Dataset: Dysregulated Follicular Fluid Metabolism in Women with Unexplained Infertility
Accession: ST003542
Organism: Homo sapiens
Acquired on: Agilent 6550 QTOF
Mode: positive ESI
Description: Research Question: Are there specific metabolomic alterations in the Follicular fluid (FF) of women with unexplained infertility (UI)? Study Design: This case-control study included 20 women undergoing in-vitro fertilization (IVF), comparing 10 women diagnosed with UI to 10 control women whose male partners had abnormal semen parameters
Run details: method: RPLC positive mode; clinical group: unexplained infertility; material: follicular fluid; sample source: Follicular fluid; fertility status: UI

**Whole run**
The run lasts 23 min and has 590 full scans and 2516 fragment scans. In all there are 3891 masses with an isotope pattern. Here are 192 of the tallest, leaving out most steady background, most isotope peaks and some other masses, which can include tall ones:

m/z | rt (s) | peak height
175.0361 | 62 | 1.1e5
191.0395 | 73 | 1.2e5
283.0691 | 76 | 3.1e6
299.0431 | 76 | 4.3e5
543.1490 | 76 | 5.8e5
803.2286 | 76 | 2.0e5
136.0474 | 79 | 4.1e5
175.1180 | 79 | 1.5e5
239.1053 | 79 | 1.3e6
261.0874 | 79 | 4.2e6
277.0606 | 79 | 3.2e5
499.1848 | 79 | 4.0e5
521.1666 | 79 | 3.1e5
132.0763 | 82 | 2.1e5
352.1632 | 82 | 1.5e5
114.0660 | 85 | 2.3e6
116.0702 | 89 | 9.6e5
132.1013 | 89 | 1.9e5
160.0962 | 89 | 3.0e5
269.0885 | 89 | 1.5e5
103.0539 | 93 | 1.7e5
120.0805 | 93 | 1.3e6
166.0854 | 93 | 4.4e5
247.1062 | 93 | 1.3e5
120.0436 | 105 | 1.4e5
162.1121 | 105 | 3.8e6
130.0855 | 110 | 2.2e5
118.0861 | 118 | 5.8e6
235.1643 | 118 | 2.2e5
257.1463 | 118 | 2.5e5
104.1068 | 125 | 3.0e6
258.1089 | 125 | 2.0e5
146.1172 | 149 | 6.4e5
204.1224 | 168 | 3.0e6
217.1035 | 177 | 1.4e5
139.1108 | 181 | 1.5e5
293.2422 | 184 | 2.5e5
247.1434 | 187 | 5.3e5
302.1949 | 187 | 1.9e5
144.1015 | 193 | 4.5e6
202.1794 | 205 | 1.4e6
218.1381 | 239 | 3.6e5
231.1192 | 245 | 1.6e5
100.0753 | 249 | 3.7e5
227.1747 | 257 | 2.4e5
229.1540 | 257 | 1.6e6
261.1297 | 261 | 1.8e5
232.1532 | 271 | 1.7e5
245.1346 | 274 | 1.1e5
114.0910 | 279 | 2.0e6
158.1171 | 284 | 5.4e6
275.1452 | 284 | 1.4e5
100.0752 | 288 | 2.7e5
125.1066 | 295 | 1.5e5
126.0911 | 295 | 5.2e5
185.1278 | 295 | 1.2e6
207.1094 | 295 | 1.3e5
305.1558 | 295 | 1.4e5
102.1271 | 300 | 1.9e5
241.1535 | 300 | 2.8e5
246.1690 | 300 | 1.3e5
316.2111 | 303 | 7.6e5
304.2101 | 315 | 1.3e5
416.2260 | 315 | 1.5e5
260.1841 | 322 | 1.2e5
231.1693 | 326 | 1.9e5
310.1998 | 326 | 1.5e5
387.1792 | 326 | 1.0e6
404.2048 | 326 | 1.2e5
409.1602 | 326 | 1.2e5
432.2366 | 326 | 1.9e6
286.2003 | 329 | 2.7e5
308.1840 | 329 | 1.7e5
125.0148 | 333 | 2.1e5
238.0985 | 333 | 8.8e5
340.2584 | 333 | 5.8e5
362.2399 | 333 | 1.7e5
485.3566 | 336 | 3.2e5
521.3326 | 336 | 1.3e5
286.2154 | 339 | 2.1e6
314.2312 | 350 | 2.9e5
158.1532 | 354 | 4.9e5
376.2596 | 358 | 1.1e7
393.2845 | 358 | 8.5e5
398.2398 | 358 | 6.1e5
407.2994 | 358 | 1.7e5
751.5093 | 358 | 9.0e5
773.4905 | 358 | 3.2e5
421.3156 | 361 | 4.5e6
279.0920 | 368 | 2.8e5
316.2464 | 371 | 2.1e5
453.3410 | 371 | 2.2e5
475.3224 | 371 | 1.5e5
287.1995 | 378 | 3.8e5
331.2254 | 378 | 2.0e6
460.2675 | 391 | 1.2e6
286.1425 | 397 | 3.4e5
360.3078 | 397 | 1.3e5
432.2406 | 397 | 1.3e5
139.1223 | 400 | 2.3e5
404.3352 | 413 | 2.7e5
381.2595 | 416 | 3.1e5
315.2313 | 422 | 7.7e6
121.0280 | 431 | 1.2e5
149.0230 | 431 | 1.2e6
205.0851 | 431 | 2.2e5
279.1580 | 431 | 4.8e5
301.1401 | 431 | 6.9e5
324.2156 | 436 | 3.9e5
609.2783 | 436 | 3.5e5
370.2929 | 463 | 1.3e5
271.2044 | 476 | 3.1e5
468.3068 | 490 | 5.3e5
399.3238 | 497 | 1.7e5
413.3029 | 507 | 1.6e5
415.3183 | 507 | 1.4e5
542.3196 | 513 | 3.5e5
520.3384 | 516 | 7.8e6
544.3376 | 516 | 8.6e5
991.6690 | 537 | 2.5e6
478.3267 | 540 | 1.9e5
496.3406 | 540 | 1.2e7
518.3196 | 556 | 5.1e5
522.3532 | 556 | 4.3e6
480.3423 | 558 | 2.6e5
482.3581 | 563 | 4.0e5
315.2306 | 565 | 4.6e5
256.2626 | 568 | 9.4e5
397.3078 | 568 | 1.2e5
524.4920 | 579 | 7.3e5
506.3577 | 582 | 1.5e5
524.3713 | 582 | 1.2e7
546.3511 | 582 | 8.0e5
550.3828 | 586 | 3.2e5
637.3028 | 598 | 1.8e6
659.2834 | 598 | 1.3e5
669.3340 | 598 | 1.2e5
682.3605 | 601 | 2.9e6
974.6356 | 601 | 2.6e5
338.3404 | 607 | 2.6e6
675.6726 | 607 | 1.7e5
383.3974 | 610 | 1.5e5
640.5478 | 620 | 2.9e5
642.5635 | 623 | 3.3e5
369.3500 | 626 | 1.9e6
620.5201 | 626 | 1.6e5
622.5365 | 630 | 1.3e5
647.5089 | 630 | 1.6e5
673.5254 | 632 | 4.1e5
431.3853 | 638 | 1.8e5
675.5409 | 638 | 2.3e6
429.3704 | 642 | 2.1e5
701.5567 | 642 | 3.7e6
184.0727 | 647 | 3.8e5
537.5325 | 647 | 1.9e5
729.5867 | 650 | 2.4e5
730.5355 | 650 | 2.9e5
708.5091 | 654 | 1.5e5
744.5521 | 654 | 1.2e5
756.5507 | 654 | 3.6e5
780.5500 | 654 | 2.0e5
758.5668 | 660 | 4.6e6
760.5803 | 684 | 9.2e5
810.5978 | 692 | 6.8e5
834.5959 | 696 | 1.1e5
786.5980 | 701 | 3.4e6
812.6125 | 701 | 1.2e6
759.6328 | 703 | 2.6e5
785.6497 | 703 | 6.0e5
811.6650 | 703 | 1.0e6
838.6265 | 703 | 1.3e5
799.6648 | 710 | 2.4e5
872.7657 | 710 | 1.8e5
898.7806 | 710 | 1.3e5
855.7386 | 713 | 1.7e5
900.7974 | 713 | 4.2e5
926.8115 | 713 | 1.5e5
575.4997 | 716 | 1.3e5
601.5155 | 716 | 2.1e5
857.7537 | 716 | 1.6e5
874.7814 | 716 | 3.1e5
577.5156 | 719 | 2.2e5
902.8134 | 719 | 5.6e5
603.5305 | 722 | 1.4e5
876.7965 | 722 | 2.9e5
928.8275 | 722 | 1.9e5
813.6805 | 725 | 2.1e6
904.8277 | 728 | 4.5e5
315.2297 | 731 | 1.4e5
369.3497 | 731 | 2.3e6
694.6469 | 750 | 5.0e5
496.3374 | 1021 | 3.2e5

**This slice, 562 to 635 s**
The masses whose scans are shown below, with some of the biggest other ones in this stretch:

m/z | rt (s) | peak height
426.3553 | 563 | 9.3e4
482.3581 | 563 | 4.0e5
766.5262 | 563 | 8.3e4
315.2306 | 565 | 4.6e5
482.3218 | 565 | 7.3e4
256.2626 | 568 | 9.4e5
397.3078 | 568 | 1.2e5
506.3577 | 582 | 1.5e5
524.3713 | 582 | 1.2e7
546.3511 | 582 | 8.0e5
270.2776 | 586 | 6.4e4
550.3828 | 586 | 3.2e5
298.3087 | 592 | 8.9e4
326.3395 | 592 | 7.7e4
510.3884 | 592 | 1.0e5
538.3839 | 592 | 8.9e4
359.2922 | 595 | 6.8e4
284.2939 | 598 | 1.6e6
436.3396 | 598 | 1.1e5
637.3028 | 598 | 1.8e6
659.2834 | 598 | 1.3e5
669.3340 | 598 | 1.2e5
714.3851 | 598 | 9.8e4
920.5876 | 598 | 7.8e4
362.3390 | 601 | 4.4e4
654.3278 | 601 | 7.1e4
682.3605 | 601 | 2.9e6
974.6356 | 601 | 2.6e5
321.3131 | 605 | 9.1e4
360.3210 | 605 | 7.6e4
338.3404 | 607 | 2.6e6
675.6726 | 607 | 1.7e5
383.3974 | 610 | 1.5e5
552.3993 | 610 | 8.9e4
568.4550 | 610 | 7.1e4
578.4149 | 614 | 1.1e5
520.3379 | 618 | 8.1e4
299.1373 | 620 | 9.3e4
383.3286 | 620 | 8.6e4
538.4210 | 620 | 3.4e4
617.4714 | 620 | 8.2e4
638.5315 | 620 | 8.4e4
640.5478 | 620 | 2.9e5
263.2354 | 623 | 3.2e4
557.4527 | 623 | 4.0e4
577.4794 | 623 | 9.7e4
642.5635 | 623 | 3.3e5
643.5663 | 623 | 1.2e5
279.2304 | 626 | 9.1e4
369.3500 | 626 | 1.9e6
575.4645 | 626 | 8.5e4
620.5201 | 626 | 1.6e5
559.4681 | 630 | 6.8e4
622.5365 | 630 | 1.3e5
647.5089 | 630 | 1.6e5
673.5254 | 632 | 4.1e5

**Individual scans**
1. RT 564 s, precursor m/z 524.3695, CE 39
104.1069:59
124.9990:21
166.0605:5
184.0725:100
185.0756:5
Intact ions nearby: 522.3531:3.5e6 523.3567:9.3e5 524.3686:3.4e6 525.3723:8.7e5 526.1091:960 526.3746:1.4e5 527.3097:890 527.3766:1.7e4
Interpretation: Lipid: LPC 18:0 (C26H54NO7P, [M+H]+).
Peaks:
- 104.1069 C5H14NO+
- 124.9990 C2H6O4P+
- 184.0725 C5H15NO4P+

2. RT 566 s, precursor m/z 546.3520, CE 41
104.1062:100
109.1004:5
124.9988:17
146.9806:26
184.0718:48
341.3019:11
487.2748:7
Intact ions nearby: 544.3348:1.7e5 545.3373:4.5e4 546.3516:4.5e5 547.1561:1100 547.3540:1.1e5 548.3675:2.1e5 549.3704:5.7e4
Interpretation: Elutes with scan 1, and together they fit one molecule, C26H54NO7P, as [M+H]+ there and [M+Na]+ here. That would make the ion C26H54NNaO7P+.
Peaks:
- 104.1062 C5H14NO+
- 109.1004 C8H13+
- 146.9806 C2H5NaO4P+
- 341.3019 C21H41O3+
- 487.2748 C23H45NaO7P+ loss of C3H9N

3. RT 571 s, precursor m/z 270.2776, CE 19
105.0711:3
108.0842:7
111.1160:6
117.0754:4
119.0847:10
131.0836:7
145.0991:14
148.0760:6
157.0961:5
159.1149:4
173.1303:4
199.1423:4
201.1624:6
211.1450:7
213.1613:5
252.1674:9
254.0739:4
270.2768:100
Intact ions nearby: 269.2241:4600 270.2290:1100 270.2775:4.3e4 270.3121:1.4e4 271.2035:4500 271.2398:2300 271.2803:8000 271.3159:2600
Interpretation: Best ion formula, uncertain: C17H36NO+.

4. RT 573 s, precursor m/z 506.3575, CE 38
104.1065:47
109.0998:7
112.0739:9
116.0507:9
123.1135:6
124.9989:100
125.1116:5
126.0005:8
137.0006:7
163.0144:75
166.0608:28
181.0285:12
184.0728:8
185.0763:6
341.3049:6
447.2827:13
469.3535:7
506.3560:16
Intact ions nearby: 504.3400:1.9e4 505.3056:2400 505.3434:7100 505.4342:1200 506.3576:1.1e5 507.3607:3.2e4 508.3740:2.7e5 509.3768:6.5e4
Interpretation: A weak lead: LPC O-18:2, C26H52NO6P, [M+H]+. (p = 0.55).
Peaks:
- 104.1065 C5H14NO+
- 109.0998 C8H13+
- 124.9989 C2H6O4P+
- 163.0144 C5H8O4P+
- 166.0608 C5H13NO3P+
- 184.0728 C5H15NO4P+
- 447.2827 C23H44O6P+ loss of C3H9N
- 506.3560 C26H53NO6P+ precursor

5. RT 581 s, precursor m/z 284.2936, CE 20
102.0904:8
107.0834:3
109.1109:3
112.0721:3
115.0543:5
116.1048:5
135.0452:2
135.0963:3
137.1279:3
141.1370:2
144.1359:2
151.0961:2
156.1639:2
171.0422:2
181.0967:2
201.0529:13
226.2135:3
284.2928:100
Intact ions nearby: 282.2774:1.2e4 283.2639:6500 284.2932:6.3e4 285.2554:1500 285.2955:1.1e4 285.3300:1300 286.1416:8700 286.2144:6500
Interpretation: Best ion formula, uncertain: C18H38NO+.

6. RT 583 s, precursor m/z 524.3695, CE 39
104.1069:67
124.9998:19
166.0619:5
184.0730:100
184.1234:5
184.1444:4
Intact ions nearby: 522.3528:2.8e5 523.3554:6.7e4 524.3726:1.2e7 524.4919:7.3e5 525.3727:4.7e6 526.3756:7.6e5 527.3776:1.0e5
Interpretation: Lipid: LPC 18:0 (C26H54NO7P, [M+H]+). Branching and the place of the chain on the backbone are not determined.
Peaks:
- 104.1069 C5H14NO+
- 124.9998 C2H6O4P+
- 166.0619 C5H13NO3P+
- 184.0730 C5H15NO4P+

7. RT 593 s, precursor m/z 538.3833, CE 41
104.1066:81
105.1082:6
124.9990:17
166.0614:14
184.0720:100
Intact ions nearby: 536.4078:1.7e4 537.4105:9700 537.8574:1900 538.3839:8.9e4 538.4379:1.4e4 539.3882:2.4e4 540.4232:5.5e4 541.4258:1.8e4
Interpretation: Fragments are those of a lysophosphatidylcholine. Mass fits LPC 19:0, C27H56NO7P, as [M+H]+.
Peaks:
- 104.1066 C5H14NO+
- 124.9990 C2H6O4P+
- 166.0614 C5H13NO3P+
- 184.0720 C5H15NO4P+

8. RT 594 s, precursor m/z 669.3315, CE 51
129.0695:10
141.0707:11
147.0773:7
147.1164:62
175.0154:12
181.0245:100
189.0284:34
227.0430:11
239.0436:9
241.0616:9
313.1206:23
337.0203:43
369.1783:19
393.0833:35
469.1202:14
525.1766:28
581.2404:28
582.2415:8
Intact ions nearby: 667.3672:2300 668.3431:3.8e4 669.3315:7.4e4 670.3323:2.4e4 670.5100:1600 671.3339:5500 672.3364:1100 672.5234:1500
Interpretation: Low-mass fragments fit 147.1164 C11H15+, 129.0695 C10H9+.

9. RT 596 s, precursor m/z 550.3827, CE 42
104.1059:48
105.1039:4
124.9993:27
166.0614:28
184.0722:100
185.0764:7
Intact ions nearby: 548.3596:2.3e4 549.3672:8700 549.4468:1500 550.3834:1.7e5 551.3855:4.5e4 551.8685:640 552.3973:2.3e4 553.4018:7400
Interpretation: [M+H]+ of LPC 20:1, C28H56NO7P (rule-based lipid annotation). The chain is known only by its carbons and double bonds.
Peaks:
- 104.1059 C5H14NO+
- 124.9993 C2H6O4P+
- 166.0614 C5H13NO3P+
- 184.0722 C5H15NO4P+

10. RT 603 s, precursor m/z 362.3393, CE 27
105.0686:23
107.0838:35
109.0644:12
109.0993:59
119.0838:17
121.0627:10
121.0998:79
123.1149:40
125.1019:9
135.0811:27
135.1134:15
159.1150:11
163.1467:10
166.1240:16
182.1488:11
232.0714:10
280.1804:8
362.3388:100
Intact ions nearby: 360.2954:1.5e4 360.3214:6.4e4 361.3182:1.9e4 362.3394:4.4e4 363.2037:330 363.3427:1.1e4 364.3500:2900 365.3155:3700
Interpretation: Ion formula C24H44NO+; adduct and structure open. This ion alone may not settle the call.

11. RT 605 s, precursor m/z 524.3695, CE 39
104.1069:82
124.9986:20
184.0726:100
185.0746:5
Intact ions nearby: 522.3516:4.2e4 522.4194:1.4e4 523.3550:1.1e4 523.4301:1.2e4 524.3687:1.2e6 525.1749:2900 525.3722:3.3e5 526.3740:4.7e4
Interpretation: Lipid: LPC 18:0 (C26H54NO7P, [M+H]+). Branching and the place of the chain on the backbone are not determined.
Peaks:
- 104.1069 C5H14NO+
- 124.9986 C2H6O4P+
- 184.0726 C5H15NO4P+

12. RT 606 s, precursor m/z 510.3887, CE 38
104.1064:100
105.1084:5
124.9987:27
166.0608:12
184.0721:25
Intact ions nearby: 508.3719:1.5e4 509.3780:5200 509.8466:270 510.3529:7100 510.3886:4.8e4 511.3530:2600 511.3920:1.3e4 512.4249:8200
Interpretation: C26H56NO6P, [M+H]+: LPC O-18:0 or an isomer (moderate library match).
Peaks:
- 104.1064 C5H14NO+
- 124.9987 C2H6O4P+
- 184.0721 C5H15NO4P+

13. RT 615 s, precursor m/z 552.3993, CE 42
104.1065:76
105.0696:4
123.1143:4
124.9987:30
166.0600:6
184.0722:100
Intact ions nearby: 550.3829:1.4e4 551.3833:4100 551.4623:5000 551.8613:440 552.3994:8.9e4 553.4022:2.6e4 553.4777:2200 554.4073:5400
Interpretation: Lipid: LPC 20:0 (C28H58NO7P, [M+H]+). The spectrum gives chain length, not branching or attachment site.
Peaks:
- 104.1065 C5H14NO+
- 105.0696 C8H9+
- 124.9987 C2H6O4P+
- 184.0722 C5H15NO4P+

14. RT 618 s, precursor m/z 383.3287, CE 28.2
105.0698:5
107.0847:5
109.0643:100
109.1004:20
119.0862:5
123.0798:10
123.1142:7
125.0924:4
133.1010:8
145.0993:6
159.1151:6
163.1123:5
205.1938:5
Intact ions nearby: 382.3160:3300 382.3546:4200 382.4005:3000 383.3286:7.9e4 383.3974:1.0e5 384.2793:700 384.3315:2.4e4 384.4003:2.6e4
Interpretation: Likely formula C27H42O ([M+H]+, ion C27H43O+). (p = 0.70) Likely class: Steroids and steroid derivatives. The spectrum may be mixed.
Peaks:
- 105.0698 C8H9+
- 107.0847 C8H11+
- 109.0643 C7H9O+
- 109.1004 C8H13+
- 123.0798 C8H11O+
- 133.1010 C10H13+
- 145.0993 C11H13+
- 159.1151 C12H15+
- 205.1938 C15H25+

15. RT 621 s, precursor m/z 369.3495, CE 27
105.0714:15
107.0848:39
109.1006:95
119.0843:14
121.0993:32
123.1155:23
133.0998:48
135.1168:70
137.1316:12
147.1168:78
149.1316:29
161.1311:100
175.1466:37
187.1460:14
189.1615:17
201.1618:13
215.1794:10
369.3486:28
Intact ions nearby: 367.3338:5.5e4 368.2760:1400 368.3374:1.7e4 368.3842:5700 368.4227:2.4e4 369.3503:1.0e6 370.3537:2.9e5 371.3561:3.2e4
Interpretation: Ion formula C27H45+; adduct and structure open. (p = 0.98).
Peaks:
- 107.0848 C8H11+
- 109.1006 C8H13+
- 119.0843 C9H11+
- 123.1155 C9H15+
- 133.0998 C10H13+
- 135.1168 C10H15+
- 137.1316 C10H17+
- 147.1168 C11H15+
- 149.1316 C11H17+
- 161.1311 C12H17+
- 175.1466 C13H19+
- 201.1618 C15H21+
- 369.3486 C27H45+ precursor
Possible structures (probability):
- 0.07 CCCCCCC(C)C1CCC2C3CC=C4CC(O)CCC4(C)C3CCC12C as [M+H-H2O]+
- 0.05 5-beta-cholestan-3-beta,6-beta-diol, CC(C)CCCC(C)C1CCC2C3CC(O)C4CC(O)CCC4(C)C3CCC12C as [M+H-2H2O]+
- 0.03 Cholesterol, CC(C)CCCC(C)C1CCC2C3CC=C4CC(O)CCC4(C)C3CCC12C as [M+H-H2O]+
- 0.03 CC(C)CCCC(C)C1CCC2C3C=CC4=CCCCC4(C)C3CCC12C as [M+H]+
- 0.82 none of these

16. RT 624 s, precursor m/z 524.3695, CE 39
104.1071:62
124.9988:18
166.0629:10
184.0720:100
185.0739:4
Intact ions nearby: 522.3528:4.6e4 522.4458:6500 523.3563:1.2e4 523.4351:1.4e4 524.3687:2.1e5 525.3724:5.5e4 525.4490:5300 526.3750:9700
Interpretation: Level 3: LPC 18:0 | C26H54NO7P | [M+H]+.
Peaks:
- 104.1071 C5H14NO+
- 124.9988 C2H6O4P+
- 184.0720 C5H15NO4P+

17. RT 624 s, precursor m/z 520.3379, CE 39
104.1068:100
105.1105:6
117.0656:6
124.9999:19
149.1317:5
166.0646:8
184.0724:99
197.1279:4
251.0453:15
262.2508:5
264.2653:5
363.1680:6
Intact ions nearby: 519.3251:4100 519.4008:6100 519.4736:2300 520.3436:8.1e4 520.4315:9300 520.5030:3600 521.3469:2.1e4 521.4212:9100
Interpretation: [M+H]+ of LPC 18:2, C26H50NO7P (rule-based lipid annotation).
Peaks:
- 104.1068 C5H14NO+
- 124.9999 C2H6O4P+
- 149.1317 C11H17+
- 166.0646 C12H8N+
- 184.0724 C5H15NO4P+
- 197.1279 C8H22O3P+
- 251.0453 C12H12O4P+
- 262.2508 C18H32N+

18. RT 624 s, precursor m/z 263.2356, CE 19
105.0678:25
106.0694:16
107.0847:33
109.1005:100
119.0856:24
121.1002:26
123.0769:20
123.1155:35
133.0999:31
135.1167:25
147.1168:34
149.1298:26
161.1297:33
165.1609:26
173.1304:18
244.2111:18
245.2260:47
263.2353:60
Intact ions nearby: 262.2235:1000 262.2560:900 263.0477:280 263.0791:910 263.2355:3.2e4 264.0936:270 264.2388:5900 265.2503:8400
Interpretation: A weak lead: FA 18:2, C18H32O2, [M+H-H2O]+. (p = 0.68).
Peaks:
- 107.0847 C8H11+
- 109.1005 C8H13+
- 119.0856 C9H11+
- 121.1002 C9H13+
- 123.1155 C9H15+
- 133.0999 C10H13+
- 135.1167 C10H15+
- 147.1168 C11H15+
- 263.2353 C18H31O+ precursor

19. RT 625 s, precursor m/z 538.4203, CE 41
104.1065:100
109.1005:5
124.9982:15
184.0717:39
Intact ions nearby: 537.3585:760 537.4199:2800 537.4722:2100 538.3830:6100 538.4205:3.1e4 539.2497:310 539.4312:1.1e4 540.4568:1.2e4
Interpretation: A weak lead: LPC O-20:0, C28H60NO6P, [M+H]+. (p = 0.65).
Peaks:
- 104.1065 C5H14NO+
- 109.1005 C8H13+
- 124.9982 C2H6O4P+
- 184.0717 C5H15NO4P+

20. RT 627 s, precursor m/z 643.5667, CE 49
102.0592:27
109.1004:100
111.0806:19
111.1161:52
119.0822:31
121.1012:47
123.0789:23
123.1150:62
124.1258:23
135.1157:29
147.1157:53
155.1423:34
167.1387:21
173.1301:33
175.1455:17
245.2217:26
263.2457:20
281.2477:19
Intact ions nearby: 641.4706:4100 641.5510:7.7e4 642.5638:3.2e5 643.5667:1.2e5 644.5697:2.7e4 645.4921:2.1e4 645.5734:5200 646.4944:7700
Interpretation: Best ion formula, uncertain: C38H76NO6+. The selected precursor is its M+1 isotope peak.

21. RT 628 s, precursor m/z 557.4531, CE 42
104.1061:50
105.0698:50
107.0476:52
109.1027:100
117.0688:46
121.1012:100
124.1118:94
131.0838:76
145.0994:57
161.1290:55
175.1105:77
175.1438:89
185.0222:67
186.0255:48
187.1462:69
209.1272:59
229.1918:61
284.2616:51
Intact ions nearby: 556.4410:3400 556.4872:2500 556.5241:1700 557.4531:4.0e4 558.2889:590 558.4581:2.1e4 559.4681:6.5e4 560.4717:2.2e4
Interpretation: Best ion formula, uncertain: C36H61O4+. Much of the strong signal is not assigned to this ion.

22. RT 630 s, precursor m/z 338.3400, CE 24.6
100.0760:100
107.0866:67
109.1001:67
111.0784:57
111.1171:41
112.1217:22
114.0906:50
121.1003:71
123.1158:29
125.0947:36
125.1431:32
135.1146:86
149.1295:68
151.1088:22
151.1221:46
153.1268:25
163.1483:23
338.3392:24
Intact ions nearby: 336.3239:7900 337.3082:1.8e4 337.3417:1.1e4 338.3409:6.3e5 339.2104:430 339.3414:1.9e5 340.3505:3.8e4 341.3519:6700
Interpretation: Ion formula C22H44NO+; adduct and structure open. A better scan would help confirm this.

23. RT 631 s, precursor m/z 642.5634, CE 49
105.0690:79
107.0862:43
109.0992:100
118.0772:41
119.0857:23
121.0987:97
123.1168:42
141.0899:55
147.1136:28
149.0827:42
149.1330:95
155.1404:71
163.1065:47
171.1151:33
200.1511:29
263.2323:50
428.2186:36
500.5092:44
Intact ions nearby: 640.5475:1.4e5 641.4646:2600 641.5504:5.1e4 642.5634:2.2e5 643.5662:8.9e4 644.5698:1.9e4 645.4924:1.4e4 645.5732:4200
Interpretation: Best ion formula, uncertain: C38H76NO6+. A better scan would help confirm this. Much of the strong signal is not assigned to this ion.

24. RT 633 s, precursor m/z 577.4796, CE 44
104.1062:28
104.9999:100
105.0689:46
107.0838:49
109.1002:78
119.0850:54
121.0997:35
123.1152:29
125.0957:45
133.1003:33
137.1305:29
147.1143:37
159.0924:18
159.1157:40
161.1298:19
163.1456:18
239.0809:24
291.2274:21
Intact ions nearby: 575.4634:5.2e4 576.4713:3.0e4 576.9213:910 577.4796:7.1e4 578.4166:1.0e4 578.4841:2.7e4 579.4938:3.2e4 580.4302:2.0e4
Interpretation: Low-mass fragments fit 159.1157 C12H15+, 133.1003 C10H13+, 125.0957 C8H13O+, 119.0850 C9H11+, 109.1002 C8H13+, 105.0689 C8H9+, 104.1062 C5H14NO+.

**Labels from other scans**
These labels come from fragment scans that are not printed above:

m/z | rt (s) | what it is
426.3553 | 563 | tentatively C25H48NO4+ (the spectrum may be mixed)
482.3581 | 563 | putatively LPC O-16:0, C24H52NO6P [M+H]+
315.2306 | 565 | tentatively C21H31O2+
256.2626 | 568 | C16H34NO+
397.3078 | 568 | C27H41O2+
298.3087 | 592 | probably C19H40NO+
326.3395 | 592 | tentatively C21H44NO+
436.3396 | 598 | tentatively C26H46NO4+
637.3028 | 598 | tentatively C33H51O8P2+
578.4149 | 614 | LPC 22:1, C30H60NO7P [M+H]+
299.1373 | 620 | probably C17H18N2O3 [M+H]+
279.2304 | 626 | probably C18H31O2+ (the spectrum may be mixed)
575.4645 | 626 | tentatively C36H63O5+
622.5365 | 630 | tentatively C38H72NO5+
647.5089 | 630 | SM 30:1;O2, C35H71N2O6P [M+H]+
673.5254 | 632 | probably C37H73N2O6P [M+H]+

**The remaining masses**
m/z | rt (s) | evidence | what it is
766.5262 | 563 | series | probably an ethoxylated polymer, one of a series with steps of C2H4O
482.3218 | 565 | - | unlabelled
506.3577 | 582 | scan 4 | tentatively LPC O-18:2, C26H52NO6P [M+H]+
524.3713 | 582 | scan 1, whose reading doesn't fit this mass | unlabelled
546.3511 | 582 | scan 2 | tentatively C26H54NNaO7P+
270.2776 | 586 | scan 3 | tentatively C17H36NO+
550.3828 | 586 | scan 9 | LPC 20:1, C28H56NO7P [M+H]+
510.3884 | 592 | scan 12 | tentatively LPC O-18:0 or an isomer, C26H56NO6P [M+H]+
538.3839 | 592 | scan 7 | LPC 19:0, C27H56NO7P [M+H]+
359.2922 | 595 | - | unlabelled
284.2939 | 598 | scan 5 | tentatively C18H38NO+
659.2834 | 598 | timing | probably [M+Na]+ of the molecule that gives 637.3028 (tentatively C33H50O8P2)
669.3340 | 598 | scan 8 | unlabelled
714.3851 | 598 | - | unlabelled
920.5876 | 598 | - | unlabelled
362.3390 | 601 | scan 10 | probably C24H44NO+
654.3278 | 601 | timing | probably [M+NH4]+ of the molecule that gives 637.3028 (tentatively C33H50O8P2)
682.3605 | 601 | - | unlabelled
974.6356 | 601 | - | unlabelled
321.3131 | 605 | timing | probably [M+H-NH3]+ of the molecule that gives 338.3404 (C22H43NO)
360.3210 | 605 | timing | probably [M+Na]+ of the molecule that gives 338.3404 (C22H43NO)
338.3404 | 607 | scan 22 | probably C22H44NO+, which with 360.3210, 675.6726 and 321.3131 fits [M+H]+ of C22H43NO
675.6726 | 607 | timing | probably [2M+H]+ of the molecule that gives 338.3404 (C22H43NO)
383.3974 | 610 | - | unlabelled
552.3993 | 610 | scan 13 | LPC 20:0, C28H58NO7P [M+H]+
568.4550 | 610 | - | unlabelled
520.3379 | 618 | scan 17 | LPC 18:2, C26H50NO7P [M+H]+
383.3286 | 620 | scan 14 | probably C27H42O [M+H]+ (the spectrum may be mixed)
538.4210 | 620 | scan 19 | tentatively LPC O-20:0, C28H60NO6P [M+H]+
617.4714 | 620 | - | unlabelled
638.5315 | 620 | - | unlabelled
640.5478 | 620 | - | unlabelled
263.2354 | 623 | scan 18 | tentatively FA 18:2, C18H32O2 [M+H-H2O]+
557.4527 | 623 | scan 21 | tentatively C36H61O4+ (the spectrum may be mixed)
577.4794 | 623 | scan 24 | unlabelled
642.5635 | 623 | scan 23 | tentatively C38H76NO6+ (the spectrum may be mixed)
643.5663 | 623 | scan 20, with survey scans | probably an isotope peak of 642.5635
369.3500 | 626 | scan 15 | C27H45+
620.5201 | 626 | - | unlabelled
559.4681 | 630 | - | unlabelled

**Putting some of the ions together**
- At 598 s, 3 masses probably come from one molecule, C33H50O8P2: 637.3028 [M+H]+, 659.2834 [M+Na]+ and 654.3278 [M+NH4]+.
- At 607 s, 4 masses probably come from one molecule, C22H43NO: 338.3404 [M+H]+, 360.3210 [M+Na]+, 675.6726 [2M+H]+ and 321.3131 [M+H-NH3]+.